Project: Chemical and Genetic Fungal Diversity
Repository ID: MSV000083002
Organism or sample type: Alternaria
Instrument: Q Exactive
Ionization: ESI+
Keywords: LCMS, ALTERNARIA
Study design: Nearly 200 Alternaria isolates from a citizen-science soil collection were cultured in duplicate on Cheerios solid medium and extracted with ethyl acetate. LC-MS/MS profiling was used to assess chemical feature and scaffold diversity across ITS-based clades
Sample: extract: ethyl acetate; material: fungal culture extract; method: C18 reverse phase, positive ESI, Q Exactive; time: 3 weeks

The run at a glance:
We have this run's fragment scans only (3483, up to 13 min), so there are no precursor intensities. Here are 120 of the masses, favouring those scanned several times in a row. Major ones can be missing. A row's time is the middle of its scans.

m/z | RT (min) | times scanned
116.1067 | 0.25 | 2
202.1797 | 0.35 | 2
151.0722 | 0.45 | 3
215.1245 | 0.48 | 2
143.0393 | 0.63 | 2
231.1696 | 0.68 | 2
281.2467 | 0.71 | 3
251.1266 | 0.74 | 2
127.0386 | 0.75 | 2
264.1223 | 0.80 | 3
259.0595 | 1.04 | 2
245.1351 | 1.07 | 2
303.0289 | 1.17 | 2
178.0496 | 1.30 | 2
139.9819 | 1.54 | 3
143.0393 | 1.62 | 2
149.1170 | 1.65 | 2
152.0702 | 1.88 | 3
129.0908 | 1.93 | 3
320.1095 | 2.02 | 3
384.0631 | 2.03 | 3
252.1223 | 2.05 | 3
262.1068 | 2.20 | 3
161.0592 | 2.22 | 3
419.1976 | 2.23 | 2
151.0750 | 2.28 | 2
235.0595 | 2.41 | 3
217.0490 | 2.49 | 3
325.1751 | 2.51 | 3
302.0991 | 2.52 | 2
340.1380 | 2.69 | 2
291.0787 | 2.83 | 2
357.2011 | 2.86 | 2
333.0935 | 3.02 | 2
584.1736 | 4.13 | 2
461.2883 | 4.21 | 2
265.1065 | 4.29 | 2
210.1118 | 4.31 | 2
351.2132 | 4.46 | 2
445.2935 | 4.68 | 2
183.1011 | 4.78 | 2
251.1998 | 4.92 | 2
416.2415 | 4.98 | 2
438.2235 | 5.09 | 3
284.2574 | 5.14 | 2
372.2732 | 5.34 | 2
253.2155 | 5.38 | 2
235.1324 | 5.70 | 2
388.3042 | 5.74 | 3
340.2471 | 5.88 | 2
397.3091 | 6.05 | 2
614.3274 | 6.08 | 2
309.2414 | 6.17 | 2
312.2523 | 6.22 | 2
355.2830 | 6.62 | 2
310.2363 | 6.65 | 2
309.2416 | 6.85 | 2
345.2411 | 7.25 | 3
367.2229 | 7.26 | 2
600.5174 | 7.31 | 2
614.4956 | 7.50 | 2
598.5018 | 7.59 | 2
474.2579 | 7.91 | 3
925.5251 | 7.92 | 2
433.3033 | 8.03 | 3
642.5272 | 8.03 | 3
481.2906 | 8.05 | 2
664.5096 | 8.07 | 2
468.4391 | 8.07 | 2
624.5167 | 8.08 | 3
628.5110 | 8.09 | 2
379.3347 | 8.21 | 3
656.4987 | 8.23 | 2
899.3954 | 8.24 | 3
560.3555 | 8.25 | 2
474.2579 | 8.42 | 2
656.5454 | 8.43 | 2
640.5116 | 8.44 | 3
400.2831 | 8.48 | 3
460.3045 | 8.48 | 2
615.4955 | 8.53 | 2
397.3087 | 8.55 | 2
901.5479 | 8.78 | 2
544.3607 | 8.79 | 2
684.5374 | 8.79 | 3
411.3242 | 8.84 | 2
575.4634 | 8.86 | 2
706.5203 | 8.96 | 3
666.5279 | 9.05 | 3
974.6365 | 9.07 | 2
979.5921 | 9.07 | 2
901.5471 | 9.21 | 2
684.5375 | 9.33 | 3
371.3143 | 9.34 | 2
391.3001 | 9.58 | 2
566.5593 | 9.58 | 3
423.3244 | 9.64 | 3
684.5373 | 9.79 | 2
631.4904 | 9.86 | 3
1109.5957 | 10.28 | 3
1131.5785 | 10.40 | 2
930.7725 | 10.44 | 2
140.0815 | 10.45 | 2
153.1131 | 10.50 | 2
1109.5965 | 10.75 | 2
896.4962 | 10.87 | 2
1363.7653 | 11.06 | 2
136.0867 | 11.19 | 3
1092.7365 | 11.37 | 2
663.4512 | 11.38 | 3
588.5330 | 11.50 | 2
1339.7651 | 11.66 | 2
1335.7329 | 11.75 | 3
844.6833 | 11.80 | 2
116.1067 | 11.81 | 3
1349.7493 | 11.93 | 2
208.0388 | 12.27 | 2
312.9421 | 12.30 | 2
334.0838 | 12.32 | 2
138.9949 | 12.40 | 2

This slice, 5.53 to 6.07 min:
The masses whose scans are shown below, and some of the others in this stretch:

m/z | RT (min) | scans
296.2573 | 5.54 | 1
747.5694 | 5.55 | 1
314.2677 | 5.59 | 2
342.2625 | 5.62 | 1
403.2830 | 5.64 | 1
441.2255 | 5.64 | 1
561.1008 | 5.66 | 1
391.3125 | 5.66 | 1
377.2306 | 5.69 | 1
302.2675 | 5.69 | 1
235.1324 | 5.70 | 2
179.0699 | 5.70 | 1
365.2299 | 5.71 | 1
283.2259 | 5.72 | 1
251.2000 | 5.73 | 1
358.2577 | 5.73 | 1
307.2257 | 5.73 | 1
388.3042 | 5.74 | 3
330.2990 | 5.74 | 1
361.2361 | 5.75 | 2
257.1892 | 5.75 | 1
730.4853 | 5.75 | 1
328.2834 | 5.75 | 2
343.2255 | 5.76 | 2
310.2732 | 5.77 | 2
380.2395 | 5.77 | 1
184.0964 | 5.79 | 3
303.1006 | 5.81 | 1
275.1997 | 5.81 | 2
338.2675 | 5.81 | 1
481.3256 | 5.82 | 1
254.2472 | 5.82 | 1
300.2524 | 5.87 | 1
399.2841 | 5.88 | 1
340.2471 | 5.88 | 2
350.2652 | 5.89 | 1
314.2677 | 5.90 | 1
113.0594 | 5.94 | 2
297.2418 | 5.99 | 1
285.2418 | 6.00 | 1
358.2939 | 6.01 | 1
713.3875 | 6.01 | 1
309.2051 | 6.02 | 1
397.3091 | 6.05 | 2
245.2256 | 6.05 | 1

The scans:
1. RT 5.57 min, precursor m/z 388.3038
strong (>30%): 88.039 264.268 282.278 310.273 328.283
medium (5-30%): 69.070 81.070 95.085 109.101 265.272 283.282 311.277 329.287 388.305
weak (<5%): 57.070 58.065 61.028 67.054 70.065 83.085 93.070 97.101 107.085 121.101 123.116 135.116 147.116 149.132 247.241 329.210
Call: Ion C21H42NO5+, likely [M+H]+ of C21H41NO5; structure open.
Peaks:
- m/z 69.070 C5H9+
- m/z 70.065 C4H8N+
- m/z 81.070 C6H9+
- m/z 83.085 C6H11+
- m/z 88.039 C3H6NO2+
- m/z 95.085 C7H11+
- m/z 97.101 C7H13+
- m/z 107.085 C8H11+
- m/z 109.101 C8H13+
- m/z 135.116 C10H15+
- m/z 264.268 C18H34N+
- m/z 282.278 C18H36NO+
- m/z 310.273 C19H36NO2+ (loss of C2H6O3)
- m/z 328.283 C19H38NO3+ (loss of C2H4O2)
- m/z 388.305 C21H42NO5+ precursor

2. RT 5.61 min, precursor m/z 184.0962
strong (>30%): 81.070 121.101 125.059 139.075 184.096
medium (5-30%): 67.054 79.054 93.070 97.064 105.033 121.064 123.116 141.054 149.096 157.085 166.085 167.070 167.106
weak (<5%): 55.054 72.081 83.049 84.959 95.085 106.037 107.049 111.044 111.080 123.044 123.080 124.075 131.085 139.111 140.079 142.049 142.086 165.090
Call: Ion C9H14NO3+, likely [M+H]+ of C9H13NO3; structure open.
Ranked candidates for C9H13NO3 [M+H]+:
- 3-Aipta, CC(=O)C1=C(O)C(C(C)C)NC1=O (0.20)
- other (0.80)
Peaks:
- m/z 55.054 C4H7+
- m/z 67.054 C5H7+
- m/z 72.081 C4H10N+
- m/z 79.054 C6H7+
- m/z 81.070 C6H9+
- m/z 83.049 C5H7O+
- m/z 93.070 C7H9+ (loss of C2H5NO3)
- m/z 95.085 C7H11+ (loss of C2H3NO3)
- m/z 97.064 C6H9O+ (loss of C3H5NO2)
- m/z 105.033 C7H5O+
- m/z 107.049 C7H7O+ (loss of C2H7NO2)
- m/z 111.044 C6H7O2+ (loss of C3H7NO)
- m/z 111.080 C7H11O+ (loss of C2H3NO2)
- m/z 121.064 C8H9O+ (loss of CH5NO2)
- m/z 123.044 C7H7O2+ (loss of C2H7NO)
- m/z 123.080 C8H11O+ (loss of CH3NO2)
- m/z 124.075 C7H10NO+ (loss of C2H4O2)
- m/z 125.059 C7H9O2+ (loss of C2H5NO)
- m/z 139.075 C8H11O2+ (loss of CH3NO)
- m/z 141.054 C7H9O3+ (loss of C2H5N)
- m/z 142.049 C6H8NO3+ (loss of C3H6)
- m/z 142.086 C7H12NO2+ (loss of C2H2O)
- m/z 157.085 C8H13O3+ (loss of HCN)
- m/z 166.085 C9H12NO2+ (loss of H2O)
- m/z 167.070 C9H11O3+ (loss of NH3)
- m/z 184.096 C9H14NO3+ precursor

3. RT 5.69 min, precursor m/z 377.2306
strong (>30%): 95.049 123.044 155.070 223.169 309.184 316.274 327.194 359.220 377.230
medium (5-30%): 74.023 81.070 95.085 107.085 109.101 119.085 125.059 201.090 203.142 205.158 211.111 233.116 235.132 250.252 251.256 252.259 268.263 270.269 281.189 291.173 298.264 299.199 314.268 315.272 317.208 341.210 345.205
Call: Ion C22H33O5+, likely [M+H]+ of C22H32O5; structure open.
Peaks:
- m/z 81.070 C6H9+
- m/z 95.049 C6H7O+
- m/z 95.085 C7H11+
- m/z 107.085 C8H11+
- m/z 109.101 C8H13+
- m/z 119.085 C9H11+
- m/z 123.044 C7H7O2+
- m/z 125.059 C7H9O2+
- m/z 155.070 C8H11O3+
- m/z 201.090 C13H13O2+
- m/z 203.142 C14H19O+
- m/z 205.158 C14H21O+
- m/z 223.169 C14H23O2+
- m/z 233.116 C14H17O3+
- m/z 235.132 C14H19O3+
- m/z 281.189 C20H25O+
- m/z 291.173 C21H23O+
- m/z 299.199 C20H27O2+ (loss of C2H6O3)
- m/z 309.184 C21H25O2+
- m/z 327.194 C21H27O3+
- m/z 341.210 C22H29O3+ (loss of 2 H2O)
- m/z 345.205 C21H29O4+ (loss of CH4O)
- m/z 359.220 C22H31O4+ (loss of H2O)
- m/z 377.230 C22H33O5+ precursor

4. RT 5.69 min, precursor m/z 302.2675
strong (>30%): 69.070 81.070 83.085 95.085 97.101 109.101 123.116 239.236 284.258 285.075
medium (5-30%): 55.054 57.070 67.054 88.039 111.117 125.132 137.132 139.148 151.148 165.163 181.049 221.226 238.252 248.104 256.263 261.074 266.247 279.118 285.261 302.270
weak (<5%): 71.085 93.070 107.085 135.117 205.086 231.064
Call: Composition C17H36NO3+; not identified further.
Peaks:
- m/z 55.054 C4H7+
- m/z 57.070 C4H9+
- m/z 67.054 C5H7+
- m/z 69.070 C5H9+
- m/z 71.085 C5H11+
- m/z 81.070 C6H9+
- m/z 83.085 C6H11+
- m/z 93.070 C7H9+
- m/z 95.085 C7H11+
- m/z 97.101 C7H13+
- m/z 107.085 C8H11+
- m/z 109.101 C8H13+
- m/z 111.117 C8H15+
- m/z 123.116 C9H15+
- m/z 125.132 C9H17+
- m/z 135.117 C10H15+
- m/z 137.132 C10H17+
- m/z 139.148 C10H19+
- m/z 151.148 C11H19+
- m/z 165.163 C12H21+
- m/z 221.226 C16H29+
- m/z 238.252 C16H32N+ (loss of CH2O2 + H2O)
- m/z 239.236 C16H31O+ (loss of CH5NO2)
- m/z 256.263 C16H34NO+ (loss of CH2O2)
- m/z 266.247 C17H32NO+ (loss of 2 H2O)
- m/z 284.258 C17H34NO2+ (loss of H2O)
- m/z 302.270 C17H36NO3+ precursor

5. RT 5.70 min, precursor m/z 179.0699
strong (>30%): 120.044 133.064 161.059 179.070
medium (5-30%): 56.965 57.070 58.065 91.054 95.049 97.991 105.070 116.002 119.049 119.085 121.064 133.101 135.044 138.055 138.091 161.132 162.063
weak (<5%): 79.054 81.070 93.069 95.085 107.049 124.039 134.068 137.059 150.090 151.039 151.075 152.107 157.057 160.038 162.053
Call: Ion C10H11O3+, likely [M+H]+ of C10H10O3; structure open.
Peaks:
- m/z 81.070 C6H9+ (loss of C4H2O3)
- m/z 91.054 C7H7+ (loss of C3H4O3)
- m/z 95.049 C6H7O+ (loss of C4H4O2)
- m/z 95.085 C7H11+ (loss of C3O3)
- m/z 105.070 C8H9+ (loss of C2H2O3)
- m/z 119.049 C8H7O+ (loss of C2H4O2)
- m/z 121.064 C8H9O+ (loss of C2H2O2)
- m/z 133.064 C9H9O+ (loss of CH2O2)
- m/z 135.044 C8H7O2+ (loss of C2H4O)
- m/z 151.075 C9H11O2+ (loss of CO)
- m/z 161.059 C10H9O2+ (loss of H2O)
- m/z 179.070 C10H11O3+ precursor

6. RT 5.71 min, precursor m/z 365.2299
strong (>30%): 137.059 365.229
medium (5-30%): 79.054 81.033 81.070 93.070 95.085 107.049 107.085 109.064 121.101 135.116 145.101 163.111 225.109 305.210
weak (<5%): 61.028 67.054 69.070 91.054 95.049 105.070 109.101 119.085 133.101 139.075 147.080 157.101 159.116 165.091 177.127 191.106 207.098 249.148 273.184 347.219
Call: Neutral losses: C2H4O2 to 305.210. Candidate ion formulas, none certain: C21H33O5+, score 0.75. If C21H33O5+: assigned product ions: 305.210 C19H29O3+, 273.184 C18H25O2+, 249.148 C15H21O3+, 191.106 C12H15O2+, 177.127 C12H17O+, 165.091 C10H13O2+, 163.111 C11H15O+, 159.116 C12H15+, 157.101 C12H13+, 147.080 C10H11O+, 145.101 C11H13+, 139.075 C8H11O2+, 137.059 C8H9O2+, 135.116 C10H15+, 133.101 C10H13+, 119.085 C9H11+, 109.101 C8H13+, 109.064 C7H9O+, 107.085 C8H11+, 107.049 C7H7O+, 105.070 C8H9+, 95.085 C7H11+, 95.049 C6H7O+, 93.070 C7H9+, 91.054 C7H7+, 81.070 C6H9+, 81.033 C5H5O+, 79.054 C6H7+, 69.070 C5H9+, 67.054 C5H7+, 61.028 C2H5O2+. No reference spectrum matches.

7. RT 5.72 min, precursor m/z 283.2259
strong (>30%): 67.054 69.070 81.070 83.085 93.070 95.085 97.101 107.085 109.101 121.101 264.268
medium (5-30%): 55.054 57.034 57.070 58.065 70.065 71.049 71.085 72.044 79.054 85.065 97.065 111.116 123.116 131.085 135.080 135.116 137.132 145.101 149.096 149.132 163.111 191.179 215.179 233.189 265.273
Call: Low-mass fragments fit 149.132 C11H17+, 137.132 C10H17+, 135.116 C10H15+, 123.116 C9H15+, 111.116 C8H15+, 109.101 C8H13+, 107.085 C8H11+, 97.101 C7H13+, 97.065 C6H9O+, 95.085 C7H11+, 93.070 C7H9+, 85.065 C5H9O+, 83.085 C6H11+, 81.070 C6H9+, 79.054 C6H7+, 72.044 C3H6NO+, 71.085 C5H11+, 71.049 C4H7O+, 70.065 C4H8N+, 69.070 C5H9+, 67.054 C5H7+, 58.065 C3H8N+, 57.070 C4H9+, 57.034 C3H5O+, 55.054 C4H7+. Often a marker: 70.065 (proline immonium); isomers are possible. Formula: undetermined. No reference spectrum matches.

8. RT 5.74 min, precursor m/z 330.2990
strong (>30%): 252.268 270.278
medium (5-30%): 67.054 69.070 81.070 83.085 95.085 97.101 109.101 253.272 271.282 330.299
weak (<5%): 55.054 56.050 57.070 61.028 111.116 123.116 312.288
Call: Composition C19H40NO3+; not identified further.
Peaks:
- m/z 55.054 C4H7+
- m/z 67.054 C5H7+
- m/z 69.070 C5H9+
- m/z 81.070 C6H9+
- m/z 83.085 C6H11+
- m/z 95.085 C7H11+
- m/z 97.101 C7H13+
- m/z 109.101 C8H13+
- m/z 252.268 C17H34N+ (loss of C2H6O3)
- m/z 270.278 C17H36NO+ (loss of C2H4O2)
- m/z 330.299 C19H40NO3+ precursor

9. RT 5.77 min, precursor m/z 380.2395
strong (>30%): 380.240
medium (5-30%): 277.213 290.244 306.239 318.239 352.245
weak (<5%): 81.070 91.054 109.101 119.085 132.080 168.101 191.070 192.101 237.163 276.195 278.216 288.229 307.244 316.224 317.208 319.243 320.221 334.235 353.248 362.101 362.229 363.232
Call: Ion C19H35NNaO5+, likely [M+Na]+ of C19H35NO5; structure open.
Peaks:
- m/z 132.080 C9H10N+
- m/z 191.070 C11H11O3+
- m/z 192.101 C11H14NO2+
- m/z 277.213 C16H30NaO2+
- m/z 290.244 C17H33NNaO+ (loss of C2H2O4)
- m/z 306.239 C17H33NNaO2+ (loss of C2H2O3)
- m/z 316.224 C18H31NNaO2+ (loss of CH2O2 + H2O)
- m/z 318.239 C18H33NNaO2+ (loss of CH2O3)
- m/z 320.221 C19H30NO3+
- m/z 334.235 C18H33NNaO3+ (loss of CH2O2)
- m/z 352.245 C18H35NNaO4+ (loss of CO)
- m/z 362.229 C19H33NNaO4+ (loss of H2O)
- m/z 380.240 C19H35NNaO5+ precursor

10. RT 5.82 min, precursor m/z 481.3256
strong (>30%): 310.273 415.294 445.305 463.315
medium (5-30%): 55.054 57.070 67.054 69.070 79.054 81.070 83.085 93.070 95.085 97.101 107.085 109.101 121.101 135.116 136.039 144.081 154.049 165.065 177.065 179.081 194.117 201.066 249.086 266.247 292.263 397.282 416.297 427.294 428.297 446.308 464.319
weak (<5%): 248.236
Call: Ion C26H45N2O6+; neutral C26H44N2O6, RDBE 6; structure open.
Peaks:
- m/z 55.054 C4H7+
- m/z 57.070 C4H9+
- m/z 67.054 C5H7+
- m/z 69.070 C5H9+
- m/z 79.054 C6H7+
- m/z 81.070 C6H9+
- m/z 83.085 C6H11+
- m/z 93.070 C7H9+
- m/z 95.085 C7H11+
- m/z 97.101 C7H13+
- m/z 107.085 C8H11+
- m/z 109.101 C8H13+
- m/z 135.116 C10H15+
- m/z 136.039 C7H6NO2+
- m/z 144.081 C10H10N+
- m/z 154.049 C7H8NO3+
- m/z 165.065 C8H9N2O2+
- m/z 177.065 C9H9N2O2+
- m/z 179.081 C9H11N2O2+
- m/z 194.117 C11H16NO2+
- m/z 201.066 C11H9N2O2+
- m/z 248.236 C17H30N+
- m/z 249.086 C12H13N2O4+
- m/z 266.247 C17H32NO+
- m/z 292.263 C19H34NO+
- m/z 310.273 C19H36NO2+
- m/z 397.282 C22H39NO5+•
- m/z 415.294 C25H39N2O3+
- m/z 427.294 C26H39N2O3+ (loss of 3 H2O)
- m/z 445.305 C26H41N2O4+ (loss of 2 H2O)
- m/z 463.315 C26H43N2O5+ (loss of H2O)

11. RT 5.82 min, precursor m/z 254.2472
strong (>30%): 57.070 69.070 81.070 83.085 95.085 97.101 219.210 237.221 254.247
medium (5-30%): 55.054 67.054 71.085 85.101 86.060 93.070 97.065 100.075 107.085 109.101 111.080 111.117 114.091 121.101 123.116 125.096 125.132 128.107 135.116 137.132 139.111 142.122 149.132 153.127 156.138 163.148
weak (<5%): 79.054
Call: Ion C16H32NO+, likely [M+H]+ of C16H31NO; structure open.
Peaks:
- m/z 55.054 C4H7+
- m/z 57.070 C4H9+
- m/z 67.054 C5H7+
- m/z 69.070 C5H9+
- m/z 71.085 C5H11+
- m/z 79.054 C6H7+
- m/z 81.070 C6H9+
- m/z 83.085 C6H11+
- m/z 85.101 C6H13+
- m/z 86.060 C4H8NO+
- m/z 93.070 C7H9+
- m/z 95.085 C7H11+
- m/z 97.065 C6H9O+
- m/z 97.101 C7H13+
- m/z 100.075 C5H10NO+
- m/z 107.085 C8H11+
- m/z 109.101 C8H13+
- m/z 111.080 C7H11O+
- m/z 111.117 C8H15+
- m/z 114.091 C6H12NO+
- m/z 123.116 C9H15+
- m/z 125.096 C8H13O+
- m/z 125.132 C9H17+
- m/z 128.107 C7H14NO+
- m/z 135.116 C10H15+
- m/z 137.132 C10H17+
- m/z 139.111 C9H15O+
- m/z 142.122 C8H16NO+
- m/z 153.127 C10H17O+
- m/z 156.138 C9H18NO+ (loss of C7H14)
- m/z 219.210 C16H27+ (loss of H2O + NH3)
- m/z 237.221 C16H29O+ (loss of NH3)
- m/z 254.247 C16H32NO+ precursor

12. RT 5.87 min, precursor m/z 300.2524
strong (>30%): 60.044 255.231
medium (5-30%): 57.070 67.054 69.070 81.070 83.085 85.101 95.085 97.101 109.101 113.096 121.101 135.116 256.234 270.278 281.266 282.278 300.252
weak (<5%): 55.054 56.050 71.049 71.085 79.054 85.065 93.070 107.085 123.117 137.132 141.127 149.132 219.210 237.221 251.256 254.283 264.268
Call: Composition C17H34NO3+; not identified further.
Peaks:
- m/z 57.070 C4H9+
- m/z 60.044 C2H6NO+
- m/z 67.054 C5H7+
- m/z 69.070 C5H9+
- m/z 81.070 C6H9+
- m/z 83.085 C6H11+
- m/z 85.065 C5H9O+
- m/z 85.101 C6H13+
- m/z 95.085 C7H11+
- m/z 97.101 C7H13+
- m/z 109.101 C8H13+
- m/z 113.096 C7H13O+
- m/z 123.117 C9H15+
- m/z 135.116 C10H15+
- m/z 219.210 C16H27+
- m/z 255.231 C16H31O2+ (loss of CH3NO)
- m/z 300.252 C17H34NO3+ precursor

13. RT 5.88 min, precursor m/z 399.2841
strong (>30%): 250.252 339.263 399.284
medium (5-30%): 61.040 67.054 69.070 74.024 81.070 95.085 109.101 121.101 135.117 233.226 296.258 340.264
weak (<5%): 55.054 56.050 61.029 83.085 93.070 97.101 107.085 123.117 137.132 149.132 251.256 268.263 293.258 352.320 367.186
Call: Ion formula probably C21H39N2O5+.
Peaks:
- m/z 67.054 C5H7+
- m/z 69.070 C5H9+
- m/z 74.024 C2H4NO2+
- m/z 81.070 C6H9+
- m/z 83.085 C6H11+
- m/z 95.085 C7H11+
- m/z 107.085 C8H11+
- m/z 109.101 C8H13+
- m/z 135.117 C10H15+
- m/z 233.226 C17H29+
- m/z 250.252 C17H32N+
- m/z 293.258 C18H33N2O+
- m/z 296.258 C18H34NO2+
- m/z 339.263 C19H35N2O3+ (loss of C2H4O2)
- m/z 399.284 C21H39N2O5+ precursor

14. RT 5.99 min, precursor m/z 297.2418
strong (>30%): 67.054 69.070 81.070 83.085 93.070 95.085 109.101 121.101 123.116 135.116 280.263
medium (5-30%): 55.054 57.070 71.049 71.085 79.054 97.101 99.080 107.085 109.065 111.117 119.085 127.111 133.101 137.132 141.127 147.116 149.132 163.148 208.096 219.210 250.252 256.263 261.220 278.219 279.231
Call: Tentatively the lipid FA 18:1;O2 (C18H34O4, [M+H-H2O]+).
Peaks:
- m/z 55.054 C4H7+
- m/z 57.070 C4H9+
- m/z 67.054 C5H7+
- m/z 69.070 C5H9+
- m/z 71.049 C4H7O+
- m/z 71.085 C5H11+
- m/z 79.054 C6H7+
- m/z 81.070 C6H9+
- m/z 83.085 C6H11+
- m/z 93.070 C7H9+
- m/z 95.085 C7H11+
- m/z 97.101 C7H13+
- m/z 99.080 C6H11O+
- m/z 107.085 C8H11+
- m/z 109.065 C7H9O+
- m/z 109.101 C8H13+
- m/z 111.117 C8H15+
- m/z 119.085 C9H11+
- m/z 123.116 C9H15+
- m/z 127.111 C8H15O+
- m/z 133.101 C10H13+
- m/z 135.116 C10H15+
- m/z 137.132 C10H17+
- m/z 141.127 C9H17O+
- m/z 147.116 C11H15+
- m/z 149.132 C11H17+
- m/z 163.148 C12H19+
- m/z 219.210 C16H27+ (loss of C2H6O3)
- m/z 261.220 C18H29O+ (loss of 2 H2O)
- m/z 279.231 C18H31O2+ (loss of H2O)

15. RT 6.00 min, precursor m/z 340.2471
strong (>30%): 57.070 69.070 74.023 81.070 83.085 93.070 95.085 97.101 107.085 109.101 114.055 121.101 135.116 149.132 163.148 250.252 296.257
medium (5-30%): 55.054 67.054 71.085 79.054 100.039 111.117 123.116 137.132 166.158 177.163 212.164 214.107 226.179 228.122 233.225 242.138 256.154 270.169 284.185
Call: Composition C19H34NO4+; not identified further.
Peaks:
- m/z 55.054 C4H7+
- m/z 57.070 C4H9+
- m/z 67.054 C5H7+
- m/z 69.070 C5H9+
- m/z 71.085 C5H11+
- m/z 74.023 C2H4NO2+
- m/z 79.054 C6H7+
- m/z 81.070 C6H9+
- m/z 83.085 C6H11+
- m/z 93.070 C7H9+
- m/z 95.085 C7H11+
- m/z 97.101 C7H13+
- m/z 100.039 C4H6NO2+
- m/z 107.085 C8H11+
- m/z 109.101 C8H13+
- m/z 111.117 C8H15+
- m/z 114.055 C5H8NO2+
- m/z 123.116 C9H15+
- m/z 135.116 C10H15+
- m/z 137.132 C10H17+
- m/z 149.132 C11H17+
- m/z 163.148 C12H19+
- m/z 166.158 C11H20N+
- m/z 177.163 C13H21+
- m/z 212.164 C12H22NO2+
- m/z 214.107 C10H16NO4+
- m/z 226.179 C13H24NO2+
- m/z 228.122 C11H18NO4+
- m/z 233.225 C17H29+
- m/z 242.138 C12H20NO4+ (loss of C7H14)
- m/z 250.252 C17H32N+ (loss of C2H2O4)
- m/z 256.154 C13H22NO4+ (loss of C6H12)
- m/z 270.169 C14H24NO4+ (loss of C5H10)
- m/z 284.185 C15H26NO4+ (loss of C4H8)
- m/z 296.257 C18H34NO2+ (loss of CO2)

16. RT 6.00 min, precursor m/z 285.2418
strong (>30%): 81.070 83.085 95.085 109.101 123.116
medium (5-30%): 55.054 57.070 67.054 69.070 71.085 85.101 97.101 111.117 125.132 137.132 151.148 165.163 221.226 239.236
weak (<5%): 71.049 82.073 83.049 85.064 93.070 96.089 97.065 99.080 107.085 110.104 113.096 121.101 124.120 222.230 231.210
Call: Composition C17H33O3+; not identified further.
Peaks:
- m/z 55.054 C4H7+
- m/z 57.070 C4H9+
- m/z 67.054 C5H7+
- m/z 69.070 C5H9+
- m/z 71.085 C5H11+
- m/z 81.070 C6H9+
- m/z 83.085 C6H11+
- m/z 85.101 C6H13+
- m/z 95.085 C7H11+
- m/z 97.101 C7H13+
- m/z 99.080 C6H11O+
- m/z 109.101 C8H13+
- m/z 111.117 C8H15+
- m/z 123.116 C9H15+
- m/z 125.132 C9H17+
- m/z 137.132 C10H17+
- m/z 151.148 C11H19+
- m/z 165.163 C12H21+
- m/z 221.226 C16H29+ (loss of CH2O2 + H2O)
- m/z 239.236 C16H31O+ (loss of CH2O2)

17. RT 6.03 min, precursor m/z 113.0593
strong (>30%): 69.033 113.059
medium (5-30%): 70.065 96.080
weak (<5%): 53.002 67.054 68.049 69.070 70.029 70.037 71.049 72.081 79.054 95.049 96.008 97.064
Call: Tentatively (Hydroxyethyl)methacrylate, C=C(C)C(=O)OCCO (C6H10O3, [M+H-H2O]+).
Ranked candidates for C6H10O3 [M+H-H2O]+:
- (Hydroxyethyl)methacrylate, C=C(C)C(=O)OCCO (0.67)
- other (0.33)
Peaks:
- m/z 67.054 C5H7+ (loss of CH2O2)
- m/z 69.033 C4H5O+ (loss of C2H4O)
- m/z 69.070 C5H9+ (loss of CO2)
- m/z 113.059 C6H9O2+ precursor

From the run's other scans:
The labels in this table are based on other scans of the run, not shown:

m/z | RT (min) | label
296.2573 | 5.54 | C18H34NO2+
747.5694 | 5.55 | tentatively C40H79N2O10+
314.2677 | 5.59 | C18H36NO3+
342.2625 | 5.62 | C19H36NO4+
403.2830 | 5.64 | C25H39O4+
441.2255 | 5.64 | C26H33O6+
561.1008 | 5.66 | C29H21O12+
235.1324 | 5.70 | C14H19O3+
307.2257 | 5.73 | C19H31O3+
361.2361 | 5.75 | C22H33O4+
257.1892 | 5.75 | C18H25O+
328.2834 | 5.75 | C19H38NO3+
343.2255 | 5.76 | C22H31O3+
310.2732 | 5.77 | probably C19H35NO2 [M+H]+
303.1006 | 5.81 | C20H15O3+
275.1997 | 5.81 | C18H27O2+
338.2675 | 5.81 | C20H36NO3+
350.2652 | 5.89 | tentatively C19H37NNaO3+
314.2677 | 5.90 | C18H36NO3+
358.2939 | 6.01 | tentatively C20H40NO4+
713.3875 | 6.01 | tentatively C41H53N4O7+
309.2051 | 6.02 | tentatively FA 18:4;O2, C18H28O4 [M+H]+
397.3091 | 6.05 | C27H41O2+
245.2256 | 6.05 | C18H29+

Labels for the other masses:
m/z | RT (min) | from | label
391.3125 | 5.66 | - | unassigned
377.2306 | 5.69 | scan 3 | probably C22H32O5 [M+H]+
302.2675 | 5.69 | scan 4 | C17H36NO3+
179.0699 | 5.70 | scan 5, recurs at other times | probably C10H10O3 [M+H]+ (perhaps background, or a peak's tail)
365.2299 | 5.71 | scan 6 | unassigned
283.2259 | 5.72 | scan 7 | unassigned
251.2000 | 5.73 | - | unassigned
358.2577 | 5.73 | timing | probably [M+H]+ of the molecule that gives 380.2395 (C19H35NO5)
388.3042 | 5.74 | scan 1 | probably C21H41NO5 [M+H]+
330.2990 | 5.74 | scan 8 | C19H40NO3+
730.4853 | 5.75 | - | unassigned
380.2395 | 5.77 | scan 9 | probably C19H35NO5 [M+Na]+
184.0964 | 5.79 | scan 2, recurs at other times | probably C9H13NO3 [M+H]+ (perhaps background, or a peak's tail)
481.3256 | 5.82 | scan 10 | C26H45N2O6+
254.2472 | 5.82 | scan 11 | probably C16H31NO [M+H]+
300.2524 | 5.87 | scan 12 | C17H34NO3+
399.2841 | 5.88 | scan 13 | tentatively C21H39N2O5+
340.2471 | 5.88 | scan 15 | C19H34NO4+
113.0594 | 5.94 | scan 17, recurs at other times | tentatively (Hydroxyethyl)methacrylate, C6H10O3 [M+H-H2O]+, usually a lab contaminant (perhaps background, or a peak's tail)
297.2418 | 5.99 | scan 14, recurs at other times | tentatively FA 18:1;O2, C18H34O4 [M+H-H2O]+ (perhaps background, or a peak's tail)
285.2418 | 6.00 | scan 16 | C17H33O3+

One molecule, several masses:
- At 5.77 min, 2 masses probably come from one molecule, C19H35NO5: 380.2395 [M+Na]+ and 358.2577 [M+H]+.